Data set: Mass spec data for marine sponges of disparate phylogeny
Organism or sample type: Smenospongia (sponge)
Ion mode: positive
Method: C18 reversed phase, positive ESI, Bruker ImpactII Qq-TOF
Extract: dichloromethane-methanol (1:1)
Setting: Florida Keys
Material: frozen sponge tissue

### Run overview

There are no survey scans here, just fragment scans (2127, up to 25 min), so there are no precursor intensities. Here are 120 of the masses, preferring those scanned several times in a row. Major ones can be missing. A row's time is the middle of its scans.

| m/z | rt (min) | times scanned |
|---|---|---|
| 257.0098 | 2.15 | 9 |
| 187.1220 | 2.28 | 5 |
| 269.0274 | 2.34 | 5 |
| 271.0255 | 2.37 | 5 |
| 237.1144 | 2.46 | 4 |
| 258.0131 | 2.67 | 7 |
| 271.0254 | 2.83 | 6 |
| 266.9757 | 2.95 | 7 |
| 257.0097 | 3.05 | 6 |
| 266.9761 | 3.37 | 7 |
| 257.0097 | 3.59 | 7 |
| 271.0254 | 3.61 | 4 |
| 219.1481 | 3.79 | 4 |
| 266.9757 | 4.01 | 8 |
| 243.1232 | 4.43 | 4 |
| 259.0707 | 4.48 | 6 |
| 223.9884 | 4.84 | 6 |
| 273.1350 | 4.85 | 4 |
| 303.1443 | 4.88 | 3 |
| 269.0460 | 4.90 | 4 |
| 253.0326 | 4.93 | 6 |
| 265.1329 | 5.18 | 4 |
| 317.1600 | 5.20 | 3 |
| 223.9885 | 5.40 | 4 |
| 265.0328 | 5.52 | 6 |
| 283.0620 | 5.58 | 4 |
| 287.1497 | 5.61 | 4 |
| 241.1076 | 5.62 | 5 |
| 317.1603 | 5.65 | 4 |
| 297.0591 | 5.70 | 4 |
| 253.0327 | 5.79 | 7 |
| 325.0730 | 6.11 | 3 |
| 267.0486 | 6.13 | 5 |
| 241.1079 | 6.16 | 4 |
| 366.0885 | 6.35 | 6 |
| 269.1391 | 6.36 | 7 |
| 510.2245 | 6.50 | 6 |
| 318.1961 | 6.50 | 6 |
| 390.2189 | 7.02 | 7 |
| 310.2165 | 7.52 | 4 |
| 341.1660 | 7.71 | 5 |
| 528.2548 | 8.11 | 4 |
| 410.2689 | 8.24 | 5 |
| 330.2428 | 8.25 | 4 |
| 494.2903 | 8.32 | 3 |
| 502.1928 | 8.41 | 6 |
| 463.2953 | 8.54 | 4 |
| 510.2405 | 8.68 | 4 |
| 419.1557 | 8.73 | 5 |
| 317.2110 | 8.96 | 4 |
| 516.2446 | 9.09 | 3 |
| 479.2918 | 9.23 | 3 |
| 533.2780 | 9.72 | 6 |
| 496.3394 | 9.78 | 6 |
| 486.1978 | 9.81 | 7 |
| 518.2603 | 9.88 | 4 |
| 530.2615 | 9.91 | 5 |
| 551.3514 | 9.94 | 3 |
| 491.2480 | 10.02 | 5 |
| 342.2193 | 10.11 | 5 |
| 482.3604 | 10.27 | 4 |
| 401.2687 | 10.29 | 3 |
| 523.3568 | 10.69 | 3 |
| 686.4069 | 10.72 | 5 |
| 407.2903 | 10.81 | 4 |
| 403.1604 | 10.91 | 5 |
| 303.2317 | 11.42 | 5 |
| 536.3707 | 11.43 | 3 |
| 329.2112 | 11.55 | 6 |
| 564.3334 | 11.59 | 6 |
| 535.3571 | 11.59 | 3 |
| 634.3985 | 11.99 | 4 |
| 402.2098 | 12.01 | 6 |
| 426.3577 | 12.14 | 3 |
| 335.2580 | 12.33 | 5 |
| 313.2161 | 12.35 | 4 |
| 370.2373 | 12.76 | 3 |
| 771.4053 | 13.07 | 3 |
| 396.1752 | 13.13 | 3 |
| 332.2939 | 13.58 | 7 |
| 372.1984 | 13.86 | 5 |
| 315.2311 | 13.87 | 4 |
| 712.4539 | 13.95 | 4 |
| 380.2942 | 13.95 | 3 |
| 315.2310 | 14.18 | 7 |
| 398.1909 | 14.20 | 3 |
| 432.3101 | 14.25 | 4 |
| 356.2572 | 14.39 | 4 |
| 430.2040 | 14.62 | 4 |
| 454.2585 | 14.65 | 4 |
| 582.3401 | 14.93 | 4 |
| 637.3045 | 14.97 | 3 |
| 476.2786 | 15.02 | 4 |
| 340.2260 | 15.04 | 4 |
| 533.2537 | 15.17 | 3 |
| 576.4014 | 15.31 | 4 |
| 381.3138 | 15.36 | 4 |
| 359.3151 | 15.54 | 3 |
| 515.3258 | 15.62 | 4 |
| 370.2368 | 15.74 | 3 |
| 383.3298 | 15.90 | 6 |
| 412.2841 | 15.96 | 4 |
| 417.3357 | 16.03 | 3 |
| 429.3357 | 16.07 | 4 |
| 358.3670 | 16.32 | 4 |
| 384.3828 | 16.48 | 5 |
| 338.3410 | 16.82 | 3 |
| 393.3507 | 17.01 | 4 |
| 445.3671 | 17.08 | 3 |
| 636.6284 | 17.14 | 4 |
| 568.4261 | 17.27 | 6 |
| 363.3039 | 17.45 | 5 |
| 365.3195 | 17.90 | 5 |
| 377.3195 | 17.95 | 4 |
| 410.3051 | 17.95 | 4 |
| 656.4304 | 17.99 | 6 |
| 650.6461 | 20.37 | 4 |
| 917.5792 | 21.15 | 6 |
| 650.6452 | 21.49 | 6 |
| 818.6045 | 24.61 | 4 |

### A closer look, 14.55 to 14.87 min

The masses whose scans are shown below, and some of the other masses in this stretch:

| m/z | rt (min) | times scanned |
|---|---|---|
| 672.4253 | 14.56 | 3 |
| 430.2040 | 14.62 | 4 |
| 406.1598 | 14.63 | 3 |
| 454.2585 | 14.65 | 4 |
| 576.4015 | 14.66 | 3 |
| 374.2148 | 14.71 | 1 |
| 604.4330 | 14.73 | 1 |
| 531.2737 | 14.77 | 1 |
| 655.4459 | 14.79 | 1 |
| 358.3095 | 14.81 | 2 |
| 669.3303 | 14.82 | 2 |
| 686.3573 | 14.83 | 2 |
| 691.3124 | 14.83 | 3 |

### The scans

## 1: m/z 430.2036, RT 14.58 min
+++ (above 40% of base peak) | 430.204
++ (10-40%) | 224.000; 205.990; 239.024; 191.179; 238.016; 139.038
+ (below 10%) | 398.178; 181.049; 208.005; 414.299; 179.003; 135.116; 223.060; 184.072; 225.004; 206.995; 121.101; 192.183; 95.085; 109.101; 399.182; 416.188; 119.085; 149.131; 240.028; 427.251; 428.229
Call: Losses from the precursor: CH4O to 398.178. Low-mass fragments fit 135.116 C10H15+, 121.101 C9H13+, 109.101 C8H13+, 95.085 C7H11+. Formula: undetermined. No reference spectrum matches.

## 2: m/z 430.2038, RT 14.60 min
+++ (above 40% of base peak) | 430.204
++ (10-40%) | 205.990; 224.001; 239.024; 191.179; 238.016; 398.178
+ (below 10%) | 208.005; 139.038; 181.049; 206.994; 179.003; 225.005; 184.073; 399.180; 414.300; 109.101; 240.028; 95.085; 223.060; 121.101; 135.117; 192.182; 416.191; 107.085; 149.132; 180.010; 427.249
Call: Losses from the precursor: CH4O to 398.178. Low-mass fragments fit 135.117 C10H15+, 121.101 C9H13+, 109.101 C8H13+, 107.085 C8H11+, 95.085 C7H11+. Tentative formulas, best first: C18H33NNaO9+, score 0.09. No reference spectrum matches.

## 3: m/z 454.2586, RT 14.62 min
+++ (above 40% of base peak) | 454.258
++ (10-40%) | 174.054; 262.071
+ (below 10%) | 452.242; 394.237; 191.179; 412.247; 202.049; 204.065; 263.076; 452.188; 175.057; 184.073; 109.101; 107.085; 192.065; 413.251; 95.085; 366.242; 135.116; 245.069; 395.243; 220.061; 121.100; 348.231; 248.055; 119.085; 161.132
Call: Ion formula probably C27H36NO5+. Estimated probability 0.66.
Peak assignments: 95.085 = C7H11+ | 107.085 = C8H11+ | 109.101 = C8H13+ | 121.100 = C9H13+ | 135.116 = C10H15+ | 174.054 = C10H8NO2+ | 192.065 = C10H10NO3+ | 202.049 = C11H8NO3+ | 204.065 = C11H10NO3+ | 220.061 = C11H10NO4+ | 262.071 = C13H12NO5+ | 348.231 = C24H30NO+ | 366.242 = C24H32NO2+ loss of C3H4O3 | 394.237 = C25H32NO3+ loss of C2H4O2 | 412.247 = C25H34NO4+ loss of C2H2O | 454.258 = C27H36NO5+ (precursor)

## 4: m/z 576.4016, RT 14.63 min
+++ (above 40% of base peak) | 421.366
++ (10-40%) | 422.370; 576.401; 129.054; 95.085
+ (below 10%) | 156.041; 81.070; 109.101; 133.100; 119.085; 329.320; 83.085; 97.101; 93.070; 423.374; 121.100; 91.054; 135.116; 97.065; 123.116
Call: Ion formula probably C30H59NO7P+. Estimated probability 0.61.
Peak assignments: 81.070 = C6H9+ | 83.085 = C6H11+ | 93.070 = C7H9+ | 95.085 = C7H11+ | 97.101 = C7H13+ | 109.101 = C8H13+ | 119.085 = C9H11+ | 121.100 = C9H13+ | 129.054 = C6H9O3+ | 133.100 = C10H13+ | 156.041 = C3H11NO4P+ | 329.320 = C24H41+ | 421.366 = C27H49O3+ | 576.401 = C30H59NO7P+ (precursor)

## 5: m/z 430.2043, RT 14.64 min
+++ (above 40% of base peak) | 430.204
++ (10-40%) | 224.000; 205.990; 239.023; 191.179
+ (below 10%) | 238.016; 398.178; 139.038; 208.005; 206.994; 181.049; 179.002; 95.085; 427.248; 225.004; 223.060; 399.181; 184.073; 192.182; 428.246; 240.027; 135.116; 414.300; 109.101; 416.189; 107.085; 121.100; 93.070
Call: Losses from the precursor: CH4O to 398.178. Low-mass fragments fit 109.101 C8H13+, 95.085 C7H11+, 93.070 C7H9+. Tentative formulas, best first: C18H33NNaO9+, score 0.09. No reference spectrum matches.

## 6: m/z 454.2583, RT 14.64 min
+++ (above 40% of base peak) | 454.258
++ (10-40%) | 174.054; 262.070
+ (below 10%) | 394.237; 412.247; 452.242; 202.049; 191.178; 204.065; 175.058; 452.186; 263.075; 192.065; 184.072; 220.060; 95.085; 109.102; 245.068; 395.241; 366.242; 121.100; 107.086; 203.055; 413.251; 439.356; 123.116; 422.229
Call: Ion formula probably C27H36NO5+. Estimated probability 0.66.
Peak assignments: 95.085 = C7H11+ | 107.086 = C8H11+ | 109.102 = C8H13+ | 121.100 = C9H13+ | 174.054 = C10H8NO2+ | 192.065 = C10H10NO3+ | 202.049 = C11H8NO3+ | 204.065 = C11H10NO3+ | 220.060 = C11H10NO4+ | 262.070 = C13H12NO5+ | 366.242 = C24H32NO2+ loss of C3H4O3 | 394.237 = C25H32NO3+ loss of C2H4O2 | 412.247 = C25H34NO4+ loss of C2H2O | 454.258 = C27H36NO5+ (precursor)

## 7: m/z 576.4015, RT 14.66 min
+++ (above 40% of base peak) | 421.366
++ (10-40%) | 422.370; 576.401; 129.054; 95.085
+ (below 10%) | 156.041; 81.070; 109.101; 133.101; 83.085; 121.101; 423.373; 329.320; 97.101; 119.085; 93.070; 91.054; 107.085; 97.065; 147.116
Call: Ion formula probably C30H59NO7P+. Estimated probability 0.61.
Peak assignments: 81.070 = C6H9+ | 83.085 = C6H11+ | 95.085 = C7H11+ | 97.101 = C7H13+ | 109.101 = C8H13+ | 119.085 = C9H11+ | 121.101 = C9H13+ | 129.054 = C6H9O3+ | 133.101 = C10H13+ | 156.041 = C3H11NO4P+ | 329.320 = C24H41+ | 421.366 = C27H49O3+ | 576.401 = C30H59NO7P+ (precursor)

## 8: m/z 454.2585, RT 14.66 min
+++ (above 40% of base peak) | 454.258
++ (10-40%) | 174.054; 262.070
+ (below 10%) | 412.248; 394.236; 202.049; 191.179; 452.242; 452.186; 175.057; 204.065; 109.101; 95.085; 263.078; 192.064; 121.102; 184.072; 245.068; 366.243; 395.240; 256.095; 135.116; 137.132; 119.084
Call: Ion formula probably C27H36NO5+. Estimated probability 0.66.
Peak assignments: 95.085 = C7H11+ | 109.101 = C8H13+ | 119.084 = C9H11+ | 121.102 = C9H13+ | 135.116 = C10H15+ | 137.132 = C10H17+ | 174.054 = C10H8NO2+ | 192.064 = C10H10NO3+ | 202.049 = C11H8NO3+ | 204.065 = C11H10NO3+ | 256.095 = C15H14NO3+ | 262.070 = C13H12NO5+ | 366.243 = C24H32NO2+ loss of C3H4O3 | 394.236 = C25H32NO3+ loss of C2H4O2 | 412.248 = C25H34NO4+ loss of C2H2O | 454.258 = C27H36NO5+ (precursor)

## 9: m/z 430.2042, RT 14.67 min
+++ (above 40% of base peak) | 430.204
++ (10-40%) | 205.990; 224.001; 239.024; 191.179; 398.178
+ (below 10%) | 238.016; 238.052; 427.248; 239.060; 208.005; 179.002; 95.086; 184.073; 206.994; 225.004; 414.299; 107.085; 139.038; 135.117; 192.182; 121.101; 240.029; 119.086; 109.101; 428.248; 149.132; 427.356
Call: Losses from the precursor: CH4O to 398.178. Low-mass fragments fit 135.117 C10H15+, 121.101 C9H13+, 119.086 C9H11+, 109.101 C8H13+, 107.085 C8H11+, 95.086 C7H11+. Formula: undetermined. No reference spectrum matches.

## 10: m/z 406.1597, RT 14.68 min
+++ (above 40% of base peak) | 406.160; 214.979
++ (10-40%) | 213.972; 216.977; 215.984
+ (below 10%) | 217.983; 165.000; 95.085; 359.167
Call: Tentative formulas, best first: C15H30NNaO8P+, score 0.22. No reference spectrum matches.

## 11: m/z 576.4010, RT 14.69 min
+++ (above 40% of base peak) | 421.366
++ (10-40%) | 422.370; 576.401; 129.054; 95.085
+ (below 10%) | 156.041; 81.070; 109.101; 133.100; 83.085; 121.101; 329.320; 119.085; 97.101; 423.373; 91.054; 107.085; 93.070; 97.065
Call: Ion formula probably C30H59NO7P+. Estimated probability 0.61.
Peak assignments: 81.070 = C6H9+ | 83.085 = C6H11+ | 95.085 = C7H11+ | 97.101 = C7H13+ | 109.101 = C8H13+ | 119.085 = C9H11+ | 121.101 = C9H13+ | 129.054 = C6H9O3+ | 133.100 = C10H13+ | 156.041 = C3H11NO4P+ | 329.320 = C24H41+ | 421.366 = C27H49O3+ | 576.401 = C30H59NO7P+ (precursor)

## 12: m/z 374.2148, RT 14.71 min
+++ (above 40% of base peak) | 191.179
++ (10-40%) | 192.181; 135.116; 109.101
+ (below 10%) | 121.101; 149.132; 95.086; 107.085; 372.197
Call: Low-mass fragments fit 149.132 C11H17+, 135.116 C10H15+, 121.101 C9H13+, 109.101 C8H13+, 95.086 C7H11+. Tentative formulas, best first: C22H32NO2S+, score 0.39. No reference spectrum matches.

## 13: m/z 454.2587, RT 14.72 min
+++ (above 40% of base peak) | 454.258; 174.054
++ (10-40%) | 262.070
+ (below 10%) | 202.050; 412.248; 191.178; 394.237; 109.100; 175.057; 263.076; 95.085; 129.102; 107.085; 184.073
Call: Ion formula probably C27H36NO5+. Estimated probability 0.66.
Peak assignments: 95.085 = C7H11+ | 107.085 = C8H11+ | 109.100 = C8H13+ | 174.054 = C10H8NO2+ | 202.050 = C11H8NO3+ | 262.070 = C13H12NO5+ | 394.237 = C25H32NO3+ loss of C2H4O2 | 412.248 = C25H34NO4+ loss of C2H2O | 454.258 = C27H36NO5+ (precursor)

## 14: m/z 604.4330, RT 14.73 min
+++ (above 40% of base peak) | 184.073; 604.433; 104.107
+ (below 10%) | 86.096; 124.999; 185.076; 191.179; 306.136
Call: Fragments are those of a lysophosphatidylcholine. Mass fits LPC 24:2, C32H62NO7P, as [M+H]+.
Peak assignments: 86.096 = C5H12N+ | 104.107 = C5H14NO+ | 124.999 = C2H6O4P+ | 184.073 = C5H15NO4P+ | 604.433 = C32H63NO7P+ (precursor)

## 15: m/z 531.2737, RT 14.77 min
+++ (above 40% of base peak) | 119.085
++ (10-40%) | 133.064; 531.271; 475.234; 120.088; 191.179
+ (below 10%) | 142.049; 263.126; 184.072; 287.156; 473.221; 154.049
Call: Ion formula probably C33H39O6+. Another ion of the same compound would help confirm this. Estimated probability 0.78.
Peak assignments: 119.085 = C9H11+ | 133.064 = C9H9O+ | 263.126 = C15H19O4+ | 531.271 = C33H39O6+ (precursor)

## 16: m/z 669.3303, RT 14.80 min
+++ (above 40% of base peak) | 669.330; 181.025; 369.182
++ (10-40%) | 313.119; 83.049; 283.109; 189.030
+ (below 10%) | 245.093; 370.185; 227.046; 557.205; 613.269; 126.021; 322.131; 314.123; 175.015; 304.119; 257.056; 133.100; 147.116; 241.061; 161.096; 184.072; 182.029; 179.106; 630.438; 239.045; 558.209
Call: Ion formula probably C34H55O9P2+. Another ion of the same compound would help confirm this. Estimated probability 0.77.
Peak assignments: 83.049 = C5H7O+ | 133.100 = C10H13+ | 147.116 = C11H15+ | 161.096 = C11H13O+ | 175.015 = C6H8O4P+ | 179.106 = C11H15O2+ | 181.025 = C5H10O5P+ | 189.030 = C7H10O4P+ | 227.046 = C10H12O4P+ | 241.061 = C11H14O4P+ | 245.093 = C11H18O4P+ | 257.056 = C11H14O5P+ | 283.109 = C14H20O4P+ | 313.119 = C15H22O5P+ | 369.182 = C19H30O5P+ | 557.205 = C26H39O9P2+ | 613.269 = C30H47O9P2+ loss of C4H8 | 669.330 = C34H55O9P2+ (precursor)

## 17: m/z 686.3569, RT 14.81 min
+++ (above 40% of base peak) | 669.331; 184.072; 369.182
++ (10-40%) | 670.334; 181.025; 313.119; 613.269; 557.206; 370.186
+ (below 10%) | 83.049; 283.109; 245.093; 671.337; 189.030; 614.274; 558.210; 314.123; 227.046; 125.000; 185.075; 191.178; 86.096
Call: Ion formula probably C34H58NO9P2+. Estimated probability 0.80.
Peak assignments: 83.049 = C5H7O+ | 125.000 = C2H6O4P+ | 181.025 = C5H10O5P+ | 184.072 = C5H15NO4P+ | 189.030 = C7H10O4P+ | 227.046 = C10H12O4P+ | 245.093 = C11H18O4P+ | 313.119 = C15H22O5P+ | 557.206 = C26H39O9P2+ | 613.269 = C30H47O9P2+ loss of C4H11N | 669.331 = C34H55O9P2+ loss of NH3

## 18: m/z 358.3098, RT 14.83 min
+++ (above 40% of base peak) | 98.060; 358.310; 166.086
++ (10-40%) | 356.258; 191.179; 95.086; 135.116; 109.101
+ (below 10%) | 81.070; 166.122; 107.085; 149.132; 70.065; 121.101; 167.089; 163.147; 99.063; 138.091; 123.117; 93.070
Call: Ion formula C24H40NO+; adduct and structure open. Estimated probability 0.92.
Peak assignments: 70.065 = C4H8N+ | 81.070 = C6H9+ | 93.070 = C7H9+ | 95.086 = C7H11+ | 98.060 = C5H8NO+ | 107.085 = C8H11+ | 109.101 = C8H13+ | 121.101 = C9H13+ | 123.117 = C9H15+ | 135.116 = C10H15+ | 138.091 = C8H12NO+ | 149.132 = C11H17+ | 163.147 = C12H19+ | 166.122 = C10H16NO+ | 358.310 = C24H40NO+ (precursor)

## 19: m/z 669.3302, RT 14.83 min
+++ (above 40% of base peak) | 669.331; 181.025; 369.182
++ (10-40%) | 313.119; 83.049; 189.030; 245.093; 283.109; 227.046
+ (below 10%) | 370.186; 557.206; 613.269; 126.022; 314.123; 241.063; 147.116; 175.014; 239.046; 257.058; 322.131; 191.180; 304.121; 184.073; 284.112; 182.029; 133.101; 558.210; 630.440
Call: Ion formula probably C34H55O9P2+. Estimated probability 0.57.
Peak assignments: 83.049 = C5H7O+ | 133.101 = C10H13+ | 147.116 = C11H15+ | 175.014 = C6H8O4P+ | 181.025 = C5H10O5P+ | 189.030 = C7H10O4P+ | 227.046 = C10H12O4P+ | 239.046 = C11H12O4P+ | 241.063 = C11H14O4P+ | 245.093 = C11H18O4P+ | 283.109 = C14H20O4P+ | 313.119 = C15H22O5P+ | 369.182 = C19H30O5P+ | 557.206 = C26H39O9P2+ | 613.269 = C30H47O9P2+ loss of C4H8 | 669.331 = C34H55O9P2+ (precursor)

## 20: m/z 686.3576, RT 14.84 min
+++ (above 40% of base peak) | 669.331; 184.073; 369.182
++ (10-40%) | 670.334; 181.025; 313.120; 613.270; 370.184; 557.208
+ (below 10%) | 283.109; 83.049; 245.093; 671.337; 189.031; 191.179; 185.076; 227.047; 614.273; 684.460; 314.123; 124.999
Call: Ion formula probably C34H58NO9P2+. Estimated probability 0.80.
Peak assignments: 83.049 = C5H7O+ | 181.025 = C5H10O5P+ | 184.073 = C5H15NO4P+ | 189.031 = C7H10O4P+ | 245.093 = C11H18O4P+ | 283.109 = C14H20O4P+ | 557.208 = C26H39O9P2+ | 613.270 = C30H47O9P2+ loss of C4H11N | 669.331 = C34H55O9P2+ loss of NH3

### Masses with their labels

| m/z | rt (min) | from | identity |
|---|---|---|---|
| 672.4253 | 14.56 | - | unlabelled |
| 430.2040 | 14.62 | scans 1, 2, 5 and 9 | unlabelled |
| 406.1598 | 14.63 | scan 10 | unlabelled |
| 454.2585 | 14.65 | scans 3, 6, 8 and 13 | tentatively C27H36NO5+ |
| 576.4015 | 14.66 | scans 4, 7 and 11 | tentatively C30H59NO7P+ |
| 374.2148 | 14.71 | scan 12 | unlabelled |
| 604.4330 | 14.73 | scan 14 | LPC 24:2, C32H62NO7P [M+H]+ |
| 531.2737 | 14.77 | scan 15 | tentatively C33H39O6+ |
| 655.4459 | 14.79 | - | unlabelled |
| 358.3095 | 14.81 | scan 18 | C24H40NO+ |
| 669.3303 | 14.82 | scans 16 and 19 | tentatively C34H55O9P2+ |
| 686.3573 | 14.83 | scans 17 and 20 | tentatively C34H58NO9P2+ |
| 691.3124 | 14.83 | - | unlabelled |